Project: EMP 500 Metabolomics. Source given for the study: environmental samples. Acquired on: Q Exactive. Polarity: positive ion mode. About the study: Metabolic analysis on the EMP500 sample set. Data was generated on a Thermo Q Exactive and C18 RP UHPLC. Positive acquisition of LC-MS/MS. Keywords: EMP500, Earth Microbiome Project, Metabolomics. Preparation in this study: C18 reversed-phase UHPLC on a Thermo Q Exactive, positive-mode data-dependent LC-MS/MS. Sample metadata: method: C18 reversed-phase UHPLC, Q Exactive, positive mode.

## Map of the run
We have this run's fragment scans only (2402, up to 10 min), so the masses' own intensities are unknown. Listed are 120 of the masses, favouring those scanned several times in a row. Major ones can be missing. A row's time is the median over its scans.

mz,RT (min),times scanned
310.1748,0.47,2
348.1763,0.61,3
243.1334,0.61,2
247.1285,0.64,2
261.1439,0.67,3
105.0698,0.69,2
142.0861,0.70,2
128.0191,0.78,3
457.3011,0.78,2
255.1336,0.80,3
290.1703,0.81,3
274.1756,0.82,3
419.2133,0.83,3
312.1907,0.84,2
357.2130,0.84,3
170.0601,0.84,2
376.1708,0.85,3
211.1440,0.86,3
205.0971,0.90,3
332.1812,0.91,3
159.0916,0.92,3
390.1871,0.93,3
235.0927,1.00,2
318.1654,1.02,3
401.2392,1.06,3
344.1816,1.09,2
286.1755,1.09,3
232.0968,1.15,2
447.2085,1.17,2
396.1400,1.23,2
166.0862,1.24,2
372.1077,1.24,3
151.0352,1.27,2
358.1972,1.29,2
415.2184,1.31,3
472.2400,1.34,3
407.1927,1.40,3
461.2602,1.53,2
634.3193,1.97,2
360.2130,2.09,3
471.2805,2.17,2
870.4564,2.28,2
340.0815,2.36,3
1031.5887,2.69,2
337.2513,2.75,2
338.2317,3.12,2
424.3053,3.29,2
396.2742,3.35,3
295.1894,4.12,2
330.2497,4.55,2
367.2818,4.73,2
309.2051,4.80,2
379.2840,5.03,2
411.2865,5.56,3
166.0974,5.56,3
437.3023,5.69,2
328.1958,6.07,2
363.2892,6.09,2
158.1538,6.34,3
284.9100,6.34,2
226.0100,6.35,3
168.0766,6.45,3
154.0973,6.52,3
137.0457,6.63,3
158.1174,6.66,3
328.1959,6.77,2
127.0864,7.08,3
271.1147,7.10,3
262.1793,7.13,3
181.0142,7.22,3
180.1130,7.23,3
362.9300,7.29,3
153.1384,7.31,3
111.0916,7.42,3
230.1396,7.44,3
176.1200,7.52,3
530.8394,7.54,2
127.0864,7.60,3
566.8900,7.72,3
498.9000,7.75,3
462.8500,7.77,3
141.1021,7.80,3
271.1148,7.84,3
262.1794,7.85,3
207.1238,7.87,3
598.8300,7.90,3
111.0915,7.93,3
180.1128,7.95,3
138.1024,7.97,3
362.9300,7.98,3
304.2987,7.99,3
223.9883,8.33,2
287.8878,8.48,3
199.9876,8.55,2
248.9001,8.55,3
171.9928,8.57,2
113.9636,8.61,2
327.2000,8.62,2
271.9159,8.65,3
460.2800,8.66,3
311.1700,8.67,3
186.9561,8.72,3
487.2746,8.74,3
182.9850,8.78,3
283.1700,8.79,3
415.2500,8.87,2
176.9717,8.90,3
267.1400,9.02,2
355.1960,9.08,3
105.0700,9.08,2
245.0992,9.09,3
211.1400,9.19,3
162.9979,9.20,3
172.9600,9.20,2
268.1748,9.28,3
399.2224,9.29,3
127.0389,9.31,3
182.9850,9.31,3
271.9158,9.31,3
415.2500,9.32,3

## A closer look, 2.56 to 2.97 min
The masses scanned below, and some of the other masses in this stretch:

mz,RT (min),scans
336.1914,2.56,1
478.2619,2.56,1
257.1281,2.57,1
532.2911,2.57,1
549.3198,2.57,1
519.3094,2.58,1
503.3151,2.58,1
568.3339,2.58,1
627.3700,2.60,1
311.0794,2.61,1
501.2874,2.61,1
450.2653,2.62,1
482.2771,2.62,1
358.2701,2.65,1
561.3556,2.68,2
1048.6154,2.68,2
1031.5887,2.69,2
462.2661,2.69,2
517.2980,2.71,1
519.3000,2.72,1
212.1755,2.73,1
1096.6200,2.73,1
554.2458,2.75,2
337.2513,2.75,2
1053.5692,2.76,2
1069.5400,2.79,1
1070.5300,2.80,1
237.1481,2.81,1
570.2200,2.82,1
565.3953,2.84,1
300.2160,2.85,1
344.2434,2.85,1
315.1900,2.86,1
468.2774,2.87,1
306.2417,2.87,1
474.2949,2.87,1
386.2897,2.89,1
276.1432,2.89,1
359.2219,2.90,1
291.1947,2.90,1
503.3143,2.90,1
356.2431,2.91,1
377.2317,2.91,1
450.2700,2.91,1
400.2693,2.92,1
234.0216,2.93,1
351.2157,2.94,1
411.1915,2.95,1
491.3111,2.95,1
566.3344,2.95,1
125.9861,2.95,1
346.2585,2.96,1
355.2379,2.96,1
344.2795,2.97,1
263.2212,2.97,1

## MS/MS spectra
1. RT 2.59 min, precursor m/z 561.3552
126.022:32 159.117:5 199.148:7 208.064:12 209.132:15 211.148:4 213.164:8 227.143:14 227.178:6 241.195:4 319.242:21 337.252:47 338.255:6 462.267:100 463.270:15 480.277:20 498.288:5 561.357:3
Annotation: C28H53N2O7S+; most likely C28H49NO7S as [M+NH4]+. No structure assigned. (p = 0.75).
Fragment ions: 126.022 C2H8NO3S+; 159.117 C12H15+; 199.148 C15H19+; 208.064 C7H14NO4S+; 213.164 C16H21+; 227.143 C16H19O+; 227.178 C17H23+; 319.242 C16H35N2O2S+; 337.252 C16H37N2O3S+; 462.267 C26H40NO4S+; 480.277 C26H42NO5S+; 498.288 C26H44NO6S+; 561.357 precursor

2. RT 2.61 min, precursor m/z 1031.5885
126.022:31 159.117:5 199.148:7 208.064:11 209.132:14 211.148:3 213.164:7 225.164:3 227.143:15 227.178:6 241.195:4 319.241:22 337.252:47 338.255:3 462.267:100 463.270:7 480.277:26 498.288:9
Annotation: The ion is C52H91N2O14S2+. (p = 1.00).
Fragment ions: 126.022 C2H8NO3S+; 159.117 C12H15+; 199.148 C15H19+; 208.064 C7H14NO4S+; 213.164 C16H21+; 227.143 C16H19O+; 227.178 C17H23+; 241.195 C18H25+; 462.267 C26H40NO4S+

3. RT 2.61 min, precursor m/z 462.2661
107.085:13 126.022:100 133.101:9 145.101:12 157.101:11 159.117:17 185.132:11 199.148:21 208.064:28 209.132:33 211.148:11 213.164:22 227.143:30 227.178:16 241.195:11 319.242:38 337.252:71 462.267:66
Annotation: Best ion formula, uncertain: C26H40NO4S+. (p = 0.64).
Fragment ions: 107.085 C8H11+; 126.022 C2H8NO3S+; 133.101 C10H13+; 145.101 C11H13+; 157.101 C12H13+; 159.117 C12H15+; 185.132 C14H17+; 199.148 C15H19+; 208.064 C7H14NO4S+; 209.132 C16H17+; 211.148 C16H19+; 213.164 C16H21+; 227.143 C16H19O+; 227.178 C17H23+; 241.195 C18H25+; 319.242 C24H31+; 337.252 C24H33O+ (C2H7NO3S lost); 462.267 precursor

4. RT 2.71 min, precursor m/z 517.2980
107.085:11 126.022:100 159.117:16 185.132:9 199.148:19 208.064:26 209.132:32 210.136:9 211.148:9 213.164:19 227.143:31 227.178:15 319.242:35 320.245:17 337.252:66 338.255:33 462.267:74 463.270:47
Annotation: Best ion formula, uncertain: C22H41N6O8+. This spectrum alone may not be enough to confirm it. (p = 0.64).
Fragment ions: 107.085 C8H11+; 159.117 C12H15+; 185.132 C14H17+; 199.148 C15H19+; 208.064 C13H8N2O+•; 209.132 C16H17+; 211.148 C16H19+; 213.164 C16H21+; 227.143 C16H19O+; 227.178 C17H23+; 338.255 C17H32N5O2+ (C5H9NO6 lost); 462.267 C20H38N4O8+•

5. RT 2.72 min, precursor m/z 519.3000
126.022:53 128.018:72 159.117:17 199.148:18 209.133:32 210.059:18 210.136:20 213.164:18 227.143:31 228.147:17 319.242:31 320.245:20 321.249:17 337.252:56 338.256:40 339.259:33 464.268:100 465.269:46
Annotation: By mass alone: 159.117 C12H15+.

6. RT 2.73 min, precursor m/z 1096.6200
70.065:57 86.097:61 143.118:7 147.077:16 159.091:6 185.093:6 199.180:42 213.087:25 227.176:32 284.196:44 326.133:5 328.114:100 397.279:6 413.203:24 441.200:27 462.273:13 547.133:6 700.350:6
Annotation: By mass alone: 159.091 C10H11N2+, 143.118 C7H15N2O+, 86.097 C5H12N+, 70.065 C4H8N+.

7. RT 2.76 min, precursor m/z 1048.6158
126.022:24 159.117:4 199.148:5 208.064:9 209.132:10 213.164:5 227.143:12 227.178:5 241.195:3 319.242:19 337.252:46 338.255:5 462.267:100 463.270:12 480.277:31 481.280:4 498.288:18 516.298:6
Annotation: The ion is C52H94N3O14S2+. This ion alone may not settle the call. (p = 0.96).
Fragment ions: 126.022 C2H8NO3S+; 159.117 C12H15+; 199.148 C15H19+; 208.064 C7H14NO4S+; 213.164 C16H21+; 227.143 C16H19O+; 227.178 C17H23+

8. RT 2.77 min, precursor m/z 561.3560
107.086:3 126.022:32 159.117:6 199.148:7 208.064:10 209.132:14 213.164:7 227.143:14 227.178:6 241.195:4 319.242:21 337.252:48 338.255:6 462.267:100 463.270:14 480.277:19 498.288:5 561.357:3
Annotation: C28H53N2O7S+; most likely C28H49NO7S as [M+NH4]+. No structure assigned. (p = 0.75).
Fragment ions: 126.022 C2H8NO3S+; 159.117 C12H15+; 199.148 C15H19+; 208.064 C7H14NO4S+; 213.164 C16H21+; 227.143 C16H19O+; 227.178 C17H23+; 319.242 C16H35N2O2S+; 337.252 C16H37N2O3S+; 462.267 C26H40NO4S+; 480.277 C26H42NO5S+; 498.288 C26H44NO6S+; 561.357 precursor

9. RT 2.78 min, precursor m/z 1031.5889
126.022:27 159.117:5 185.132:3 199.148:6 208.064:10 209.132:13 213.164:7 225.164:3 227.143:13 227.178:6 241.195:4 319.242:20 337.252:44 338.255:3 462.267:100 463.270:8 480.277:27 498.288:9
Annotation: The ion is C52H91N2O14S2+. (p = 1.00).
Fragment ions: 126.022 C2H8NO3S+; 159.117 C12H15+; 199.148 C15H19+; 208.064 C7H14NO4S+; 213.164 C16H21+; 227.143 C16H19O+; 227.178 C17H23+; 462.267 C26H40NO4S+

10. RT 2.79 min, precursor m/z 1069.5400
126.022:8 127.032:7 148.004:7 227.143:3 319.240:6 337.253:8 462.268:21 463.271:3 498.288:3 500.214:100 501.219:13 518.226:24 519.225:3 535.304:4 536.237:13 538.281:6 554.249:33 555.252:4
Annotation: Best ion formula, uncertain: C52H90KN2O14S2+. This ion alone may not settle the call. (p = 0.80).
Fragment ions: 126.022 C2H8NO3S+; 127.032 C5H7N2S+

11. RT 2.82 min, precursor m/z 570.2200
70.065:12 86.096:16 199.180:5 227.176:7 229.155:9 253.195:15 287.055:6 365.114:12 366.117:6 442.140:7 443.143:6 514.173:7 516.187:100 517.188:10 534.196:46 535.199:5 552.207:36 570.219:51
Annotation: Formula C26H26F3N9O3 ([M+H]+), rings plus double bonds: 17. No structure assigned.
Fragment ions: 70.065 C4H8N+; 86.096 C5H12N+; 227.176 C12H23N2O2+; 229.155 C11H21N2O3+; 442.140 C23H17FN7O2+; 516.187 C26H21F3N9+ (3 H2O lost); 534.196 C26H23F3N9O+ (2 H2O lost); 552.207 C26H25F3N9O2+ (H2O lost); 570.219 precursor

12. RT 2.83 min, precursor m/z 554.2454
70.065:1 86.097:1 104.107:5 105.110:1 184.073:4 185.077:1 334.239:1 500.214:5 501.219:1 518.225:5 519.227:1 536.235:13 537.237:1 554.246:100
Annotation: Losses from the precursor: H2O to 536.235, 2 H2O to 518.225, 3 H2O to 500.214. By mass alone: 104.107 C5H14NO+, 86.097 C5H12N+. Candidate ion formulas, none certain: C27H37N3NaO8+, score 0.13.

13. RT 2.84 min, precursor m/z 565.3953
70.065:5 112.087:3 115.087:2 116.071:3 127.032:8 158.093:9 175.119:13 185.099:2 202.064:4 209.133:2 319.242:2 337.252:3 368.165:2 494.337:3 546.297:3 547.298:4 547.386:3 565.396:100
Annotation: Arg-CA, CC(CCC(=O)NC(CCCNC(=N)N)C(=O)O)C1CCC2C3C(O)CC4CC(O)CCC4(C)C3CC(O)C12C or a close isomer (C30H52N4O6, [M+H]+). (p = 0.91).
Fragment ions: 70.065 C4H8N+; 112.087 C5H10N3+; 115.087 C5H11N2O+; 116.071 C5H10NO2+; 158.093 C6H12N3O2+; 175.119 C6H15N4O2+; 202.064 C15H8N+; 209.133 C16H17+; 494.337 C30H44N3O3+; 547.386 C30H51N4O5+ (H2O lost); 565.396 precursor
Structure candidates for C30H52N4O6 [M+H]+, most likely first: Arg-CA, CC(CCC(=O)NC(CCCNC(=N)N)C(=O)O)C1CCC2C3C(O)CC4CC(O)CCC4(C)C3CC(O)C12C 0.16; none of these 0.84

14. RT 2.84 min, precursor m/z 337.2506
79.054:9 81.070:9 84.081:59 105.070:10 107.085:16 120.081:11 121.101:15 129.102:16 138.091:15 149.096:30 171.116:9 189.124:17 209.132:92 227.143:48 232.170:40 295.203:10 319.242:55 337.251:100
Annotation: Losses from the precursor: H2O to 319.242, C3H6 to 295.203. By mass alone: 171.116 C13H15+, 149.096 C10H13O+, 129.102 C6H13N2O+, 121.101 C9H13+, 120.081 C8H10N+, 107.085 C8H11+, 105.070 C8H9+, 84.081 C5H10N+, 81.070 C6H9+, 79.054 C6H7+.

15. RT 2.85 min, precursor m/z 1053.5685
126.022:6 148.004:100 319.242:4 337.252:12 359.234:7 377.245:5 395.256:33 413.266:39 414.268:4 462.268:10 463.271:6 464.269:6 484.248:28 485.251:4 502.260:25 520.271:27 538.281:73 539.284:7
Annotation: The ion is C52H90N2NaO14S2+. (p = 1.00).
Fragment ions: 126.022 C2H8NO3S+; 464.269 C22H42NO7S+

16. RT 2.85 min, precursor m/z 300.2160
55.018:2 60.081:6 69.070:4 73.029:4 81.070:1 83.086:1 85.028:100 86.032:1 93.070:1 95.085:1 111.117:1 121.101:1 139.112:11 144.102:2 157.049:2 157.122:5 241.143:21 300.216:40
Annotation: Fragments are those of a acylcarnitine. Mass fits CAR 9:1, C16H29NO4, as [M+H]+.
Fragment ions: 60.081 C3H10N+; 69.070 C5H9+; 85.028 C4H5O2+; 139.112 C9H15O+ (C7H15NO3 lost); 157.122 C9H17O2+ (C7H13NO2 lost); 241.143 C13H21O4+ (C3H9N lost); 300.216 precursor

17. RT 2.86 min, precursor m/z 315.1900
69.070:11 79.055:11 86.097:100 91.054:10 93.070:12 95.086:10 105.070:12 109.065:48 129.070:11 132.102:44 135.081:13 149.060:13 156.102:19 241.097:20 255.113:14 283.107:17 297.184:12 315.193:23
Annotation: By mass alone: 156.102 C8H14NO2+, 135.081 C9H11O+, 132.102 C6H14NO2+, 129.070 C10H9+, 109.065 C7H9O+, 105.070 C8H9+, 95.086 C7H11+, 93.070 C7H9+, 91.054 C7H7+, 86.097 C5H12N+, 79.055 C6H7+, 69.070 C5H9+. Candidate ion formulas, none certain: C15H27N2O5+, score 0.13.

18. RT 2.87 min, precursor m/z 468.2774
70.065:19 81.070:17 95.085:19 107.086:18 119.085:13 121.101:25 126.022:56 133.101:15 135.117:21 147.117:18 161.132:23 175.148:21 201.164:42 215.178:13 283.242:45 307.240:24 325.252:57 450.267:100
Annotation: The ion is C25H42NO5S+. (p = 1.00). Likely class: Steroids and steroid derivatives.
Fragment ions: 70.065 C4H8N+; 81.070 C6H9+; 95.085 C7H11+; 107.086 C8H11+; 119.085 C9H11+; 121.101 C9H13+; 126.022 C2H8NO3S+; 133.101 C10H13+; 135.117 C10H15+; 147.117 C11H15+; 161.132 C12H17+; 175.148 C13H19+; 201.164 C15H21+; 215.178 C16H23+; 283.242 C21H31+ (C4H11NO5S lost); 325.252 C23H33O+; 450.267 C25H40NO4S+ (H2O lost)

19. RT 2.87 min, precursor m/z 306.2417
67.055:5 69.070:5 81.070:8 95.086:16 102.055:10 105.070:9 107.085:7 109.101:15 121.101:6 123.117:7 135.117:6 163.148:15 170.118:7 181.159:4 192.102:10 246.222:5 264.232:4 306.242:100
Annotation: The ion is C19H32NO2+. (p = 0.99).
Fragment ions: 67.055 C5H7+; 69.070 C5H9+; 81.070 C6H9+; 95.086 C7H11+; 102.055 C4H8NO2+; 105.070 C8H9+; 107.085 C8H11+ (C11H21NO2 lost); 109.101 C8H13+ (C11H19NO2 lost); 121.101 C9H13+ (C10H19NO2 lost); 123.117 C9H15+ (C10H17NO2 lost); 135.117 C10H15+ (C9H17NO2 lost); 163.148 C12H19+ (C7H13NO2 lost); 170.118 C9H16NO2+ (C10H16 lost); 181.159 C12H21O+ (C7H11NO lost); 192.102 C11H14NO2+ (C8H18 lost); 246.222 C17H28N+ (C2H4O2 lost); 264.232 C17H30NO+ (C2H2O lost); 306.242 precursor

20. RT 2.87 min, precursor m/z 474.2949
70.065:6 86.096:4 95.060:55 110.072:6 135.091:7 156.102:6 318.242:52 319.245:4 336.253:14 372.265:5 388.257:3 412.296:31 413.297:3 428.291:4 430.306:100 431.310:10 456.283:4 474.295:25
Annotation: Losses from the precursor: CO2 to 430.306. Candidate ion formulas, none certain: C26H40N3O5+, score 0.80. Top candidate: [M+H]+ of C26H39N3O5. If C26H40N3O5+: assigned ions: 430.306 C25H40N3O3+, 428.291 C25H38N3O3+, 412.296 C25H38N3O2+, 372.265 C22H34N3O2+, 336.253 C20H34NO3+, 318.242 C20H32NO2+, 156.102 C8H14NO2+, 135.091 C8H11N2+, 110.072 C5H8N3+, 95.060 C5H7N2+, 86.096 C5H12N+, 70.065 C4H8N+.

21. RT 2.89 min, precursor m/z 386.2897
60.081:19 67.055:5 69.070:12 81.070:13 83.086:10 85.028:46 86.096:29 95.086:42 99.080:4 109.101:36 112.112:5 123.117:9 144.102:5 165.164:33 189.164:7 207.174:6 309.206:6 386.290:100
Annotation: Level 3: CAR 14:1;O | C21H39NO5 | [M+H]+.
Fragment ions: 60.081 C3H10N+; 67.055 C5H7+; 69.070 C5H9+; 81.070 C6H9+; 83.086 C6H11+; 85.028 C4H5O2+; 86.096 C5H12N+; 95.086 C7H11+; 99.080 C6H11O+; 109.101 C8H13+; 112.112 C7H14N+; 123.117 C9H15+; 144.102 C7H14NO2+; 165.164 C12H21+; 189.164 C14H21+; 207.174 C14H23O+ (C7H17NO4 lost); 309.206 C18H29O4+; 386.290 precursor

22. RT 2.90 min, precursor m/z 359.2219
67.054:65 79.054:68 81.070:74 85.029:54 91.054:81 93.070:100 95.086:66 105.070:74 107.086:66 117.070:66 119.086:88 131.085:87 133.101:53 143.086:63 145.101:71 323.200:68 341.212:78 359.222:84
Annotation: Losses from the precursor: H2O to 341.212, 2 H2O to 323.200. By mass alone: 145.101 C11H13+, 143.086 C11H11+, 133.101 C10H13+, 131.085 C10H11+, 119.086 C9H11+, 117.070 C9H9+, 107.086 C8H11+, 105.070 C8H9+, 95.086 C7H11+, 93.070 C7H9+, 91.054 C7H7+, 85.029 C4H5O2+, 81.070 C6H9+, 79.054 C6H7+, 67.054 C5H7+.

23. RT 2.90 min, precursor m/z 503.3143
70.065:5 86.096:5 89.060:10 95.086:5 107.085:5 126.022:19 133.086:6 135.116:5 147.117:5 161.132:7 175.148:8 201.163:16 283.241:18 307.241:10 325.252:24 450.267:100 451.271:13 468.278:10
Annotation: Tentatively CC(CC(=O)NCCS(=O)(=O)O)C1CCC2C3C(O)CC4CC(O)CCC4(C)C3CCC12C (C25H43NO6S, [M+NH4]+). (p = 0.59).
Fragment ions: 70.065 C4H8N+; 86.096 C5H12N+; 95.086 C7H11+; 107.085 C8H11+; 126.022 C2H8NO3S+; 135.116 C10H15+; 147.117 C11H15+; 161.132 C12H17+; 175.148 C13H19+; 201.163 C15H21+; 325.252 C23H33O+; 450.267 C25H40NO4S+ (2 H2O + NH3 lost); 468.278 C25H42NO5S+ (H2O + NH3 lost)
Structure candidates for C25H43NO6S [M+NH4]+, most likely first: CC(CC(=O)NCCS(=O)(=O)O)C1CCC2C3C(O)CC4CC(O)CCC4(C)C3CCC12C 0.59; CC(CC(=O)NCCS(=O)(=O)O)C1CCC2C1C(C)CC1C2C(O)CC2CC(O)CCC21C 0.08; none of these 0.33

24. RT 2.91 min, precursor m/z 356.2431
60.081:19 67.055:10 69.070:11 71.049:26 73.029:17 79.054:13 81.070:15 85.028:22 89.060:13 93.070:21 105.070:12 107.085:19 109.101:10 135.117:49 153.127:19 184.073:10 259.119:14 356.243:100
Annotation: [M+H]+ of CAR 12:2;O, C19H33NO5 (rule-based lipid annotation). Only the carbons, unsaturation and extra oxygens of the chain are known.
Fragment ions: 60.081 C3H10N+; 67.055 C5H7+; 69.070 C5H9+; 71.049 C4H7O+; 73.029 C3H5O2+; 79.054 C6H7+; 81.070 C6H9+; 85.028 C4H5O2+; 93.070 C7H9+; 105.070 C8H9+; 107.085 C8H11+; 109.101 C8H13+; 135.117 C10H15+; 153.127 C10H17O+; 356.243 precursor

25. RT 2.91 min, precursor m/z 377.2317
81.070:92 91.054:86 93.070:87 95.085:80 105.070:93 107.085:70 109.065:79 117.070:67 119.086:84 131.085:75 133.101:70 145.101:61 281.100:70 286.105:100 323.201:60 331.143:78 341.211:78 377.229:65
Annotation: C22H33O5+; most likely C22H32O5 as [M+H]+. No structure assigned. (p = 0.77).
Fragment ions: 81.070 C6H9+; 91.054 C7H7+; 93.070 C7H9+; 95.085 C7H11+; 105.070 C8H9+; 107.085 C8H11+; 109.065 C7H9O+; 117.070 C9H9+; 119.086 C9H11+; 131.085 C10H11+; 133.101 C10H13+; 145.101 C11H13+; 323.201 C22H27O2+ (3 H2O lost); 341.211 C22H29O3+ (2 H2O lost); 377.229 precursor

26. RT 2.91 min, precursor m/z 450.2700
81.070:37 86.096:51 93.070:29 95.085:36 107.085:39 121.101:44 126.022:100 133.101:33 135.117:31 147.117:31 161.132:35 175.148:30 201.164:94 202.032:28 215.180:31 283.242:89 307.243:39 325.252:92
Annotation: By mass alone: 161.132 C12H17+, 147.117 C11H15+, 135.117 C10H15+, 133.101 C10H13+, 121.101 C9H13+, 107.085 C8H11+, 95.085 C7H11+, 93.070 C7H9+, 86.096 C5H12N+, 81.070 C6H9+.

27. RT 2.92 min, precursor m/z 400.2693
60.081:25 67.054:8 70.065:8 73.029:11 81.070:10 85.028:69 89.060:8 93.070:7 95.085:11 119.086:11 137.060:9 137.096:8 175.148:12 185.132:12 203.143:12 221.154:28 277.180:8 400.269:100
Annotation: Level 3: CAR 14:2;O2 | C21H37NO6 | [M+H]+. Only the carbons, unsaturation and extra oxygens of the chain are known.
Fragment ions: 60.081 C3H10N+; 67.054 C5H7+; 70.065 C4H8N+; 73.029 C3H5O2+; 81.070 C6H9+; 85.028 C4H5O2+; 93.070 C7H9+; 95.085 C7H11+; 119.086 C9H11+; 137.060 C8H9O2+; 137.096 C9H13O+; 175.148 C13H19+; 185.132 C14H17+; 203.143 C14H19O+; 221.154 C14H21O2+ (C7H17NO4 lost); 400.269 precursor

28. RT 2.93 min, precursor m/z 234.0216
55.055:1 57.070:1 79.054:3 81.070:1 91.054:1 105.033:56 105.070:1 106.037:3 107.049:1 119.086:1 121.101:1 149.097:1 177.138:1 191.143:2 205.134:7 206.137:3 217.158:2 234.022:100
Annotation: Best ion formula, uncertain: C11H8NO3S+. (p = 0.57).
Fragment ions: 105.033 C7H5O+ (C4H3NO2S lost); 234.022 precursor

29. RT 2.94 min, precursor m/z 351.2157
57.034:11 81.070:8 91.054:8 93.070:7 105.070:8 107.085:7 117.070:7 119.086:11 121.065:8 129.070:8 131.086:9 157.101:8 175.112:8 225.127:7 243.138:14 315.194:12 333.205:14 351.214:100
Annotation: Losses from the precursor: H2O to 333.205, 2 H2O to 315.194. By mass alone: 157.101 C12H13+, 131.086 C10H11+, 129.070 C10H9+, 121.065 C8H9O+, 119.086 C9H11+, 117.070 C9H9+, 107.085 C8H11+, 105.070 C8H9+, 93.070 C7H9+, 91.054 C7H7+, 81.070 C6H9+, 57.034 C3H5O+.

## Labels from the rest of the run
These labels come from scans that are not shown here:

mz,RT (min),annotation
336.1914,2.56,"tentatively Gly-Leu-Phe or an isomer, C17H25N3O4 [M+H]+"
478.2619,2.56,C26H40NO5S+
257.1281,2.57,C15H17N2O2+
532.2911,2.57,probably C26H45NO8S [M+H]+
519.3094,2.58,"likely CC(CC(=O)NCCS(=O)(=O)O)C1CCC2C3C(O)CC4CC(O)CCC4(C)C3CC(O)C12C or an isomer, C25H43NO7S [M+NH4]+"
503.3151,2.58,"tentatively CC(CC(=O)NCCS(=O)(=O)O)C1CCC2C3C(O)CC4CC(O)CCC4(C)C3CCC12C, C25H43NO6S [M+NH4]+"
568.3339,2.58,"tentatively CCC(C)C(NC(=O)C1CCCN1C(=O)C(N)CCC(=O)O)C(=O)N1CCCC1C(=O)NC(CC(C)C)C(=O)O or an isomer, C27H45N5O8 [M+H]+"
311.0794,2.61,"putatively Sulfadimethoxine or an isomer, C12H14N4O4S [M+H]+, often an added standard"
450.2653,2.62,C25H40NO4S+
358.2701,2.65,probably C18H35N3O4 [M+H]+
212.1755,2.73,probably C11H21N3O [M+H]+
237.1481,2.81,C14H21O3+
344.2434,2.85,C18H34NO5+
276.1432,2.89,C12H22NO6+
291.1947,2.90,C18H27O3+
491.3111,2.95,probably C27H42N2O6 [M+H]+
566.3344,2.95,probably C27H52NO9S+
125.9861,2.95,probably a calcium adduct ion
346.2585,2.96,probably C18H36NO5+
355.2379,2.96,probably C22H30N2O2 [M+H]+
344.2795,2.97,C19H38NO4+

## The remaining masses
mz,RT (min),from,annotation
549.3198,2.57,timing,probably [M+NH4]+ of the molecule that gives 532.2911 (C26H45NO8S)
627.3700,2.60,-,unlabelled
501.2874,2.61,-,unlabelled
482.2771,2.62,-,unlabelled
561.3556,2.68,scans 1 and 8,probably C28H49NO7S [M+NH4]+
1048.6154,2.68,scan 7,probably C52H94N3O14S2+
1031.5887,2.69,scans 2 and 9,C52H91N2O14S2+
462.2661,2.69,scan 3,tentatively C26H40NO4S+
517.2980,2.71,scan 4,tentatively C22H41N6O8+
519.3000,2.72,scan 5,unlabelled
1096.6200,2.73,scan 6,unlabelled
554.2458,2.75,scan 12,unlabelled
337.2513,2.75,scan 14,unlabelled
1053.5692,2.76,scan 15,C52H90N2NaO14S2+
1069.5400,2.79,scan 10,tentatively C52H90KN2O14S2+
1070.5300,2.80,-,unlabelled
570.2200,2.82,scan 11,probably C26H26F3N9O3 [M+H]+
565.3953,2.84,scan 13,"Arg-CA or an isomer, C30H52N4O6 [M+H]+"
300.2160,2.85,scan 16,"CAR 9:1, C16H29NO4 [M+H]+"
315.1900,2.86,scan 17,unlabelled
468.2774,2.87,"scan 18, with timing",probably [M+H-H2O]+ of the molecule that gives 503.3143 (C25H43NO6S)
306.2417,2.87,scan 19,C19H32NO2+
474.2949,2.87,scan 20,unlabelled
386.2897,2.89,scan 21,"CAR 14:1;O, C21H39NO5 [M+H]+"
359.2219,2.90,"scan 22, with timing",probably [M+H-H2O]+ of the molecule that gives 377.2317 (C22H32O5)
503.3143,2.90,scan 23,"tentatively CC(CC(=O)NCCS(=O)(=O)O)C1CCC2C3C(O)CC4CC(O)CCC4(C)C3CCC12C, C25H43NO6S [M+NH4]+"
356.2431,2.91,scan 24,"CAR 12:2;O, C19H33NO5 [M+H]+"
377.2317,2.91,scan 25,probably C22H32O5 [M+H]+
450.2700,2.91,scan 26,unlabelled
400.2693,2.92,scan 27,"CAR 14:2;O2, C21H37NO6 [M+H]+"
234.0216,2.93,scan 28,tentatively C11H8NO3S+
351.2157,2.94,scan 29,unlabelled
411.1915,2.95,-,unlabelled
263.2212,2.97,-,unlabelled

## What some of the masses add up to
- At 2.57 min, 2 masses probably come from one molecule, C26H45NO8S: 532.2911 [M+H]+ and 549.3198 [M+NH4]+.
- At 2.90 min, 2 masses probably come from one molecule, tentatively CC(CC(=O)NCCS(=O)(=O)O)C1CCC2C3C(O)CC4CC(O)CCC4(C)C3CCC12C (C25H43NO6S): 503.3143 [M+NH4]+ and 468.2774 [M+H-H2O]+.
- At 2.91 min, 2 masses probably come from one molecule, C22H32O5: 377.2317 [M+H]+ and 359.2219 [M+H-H2O]+.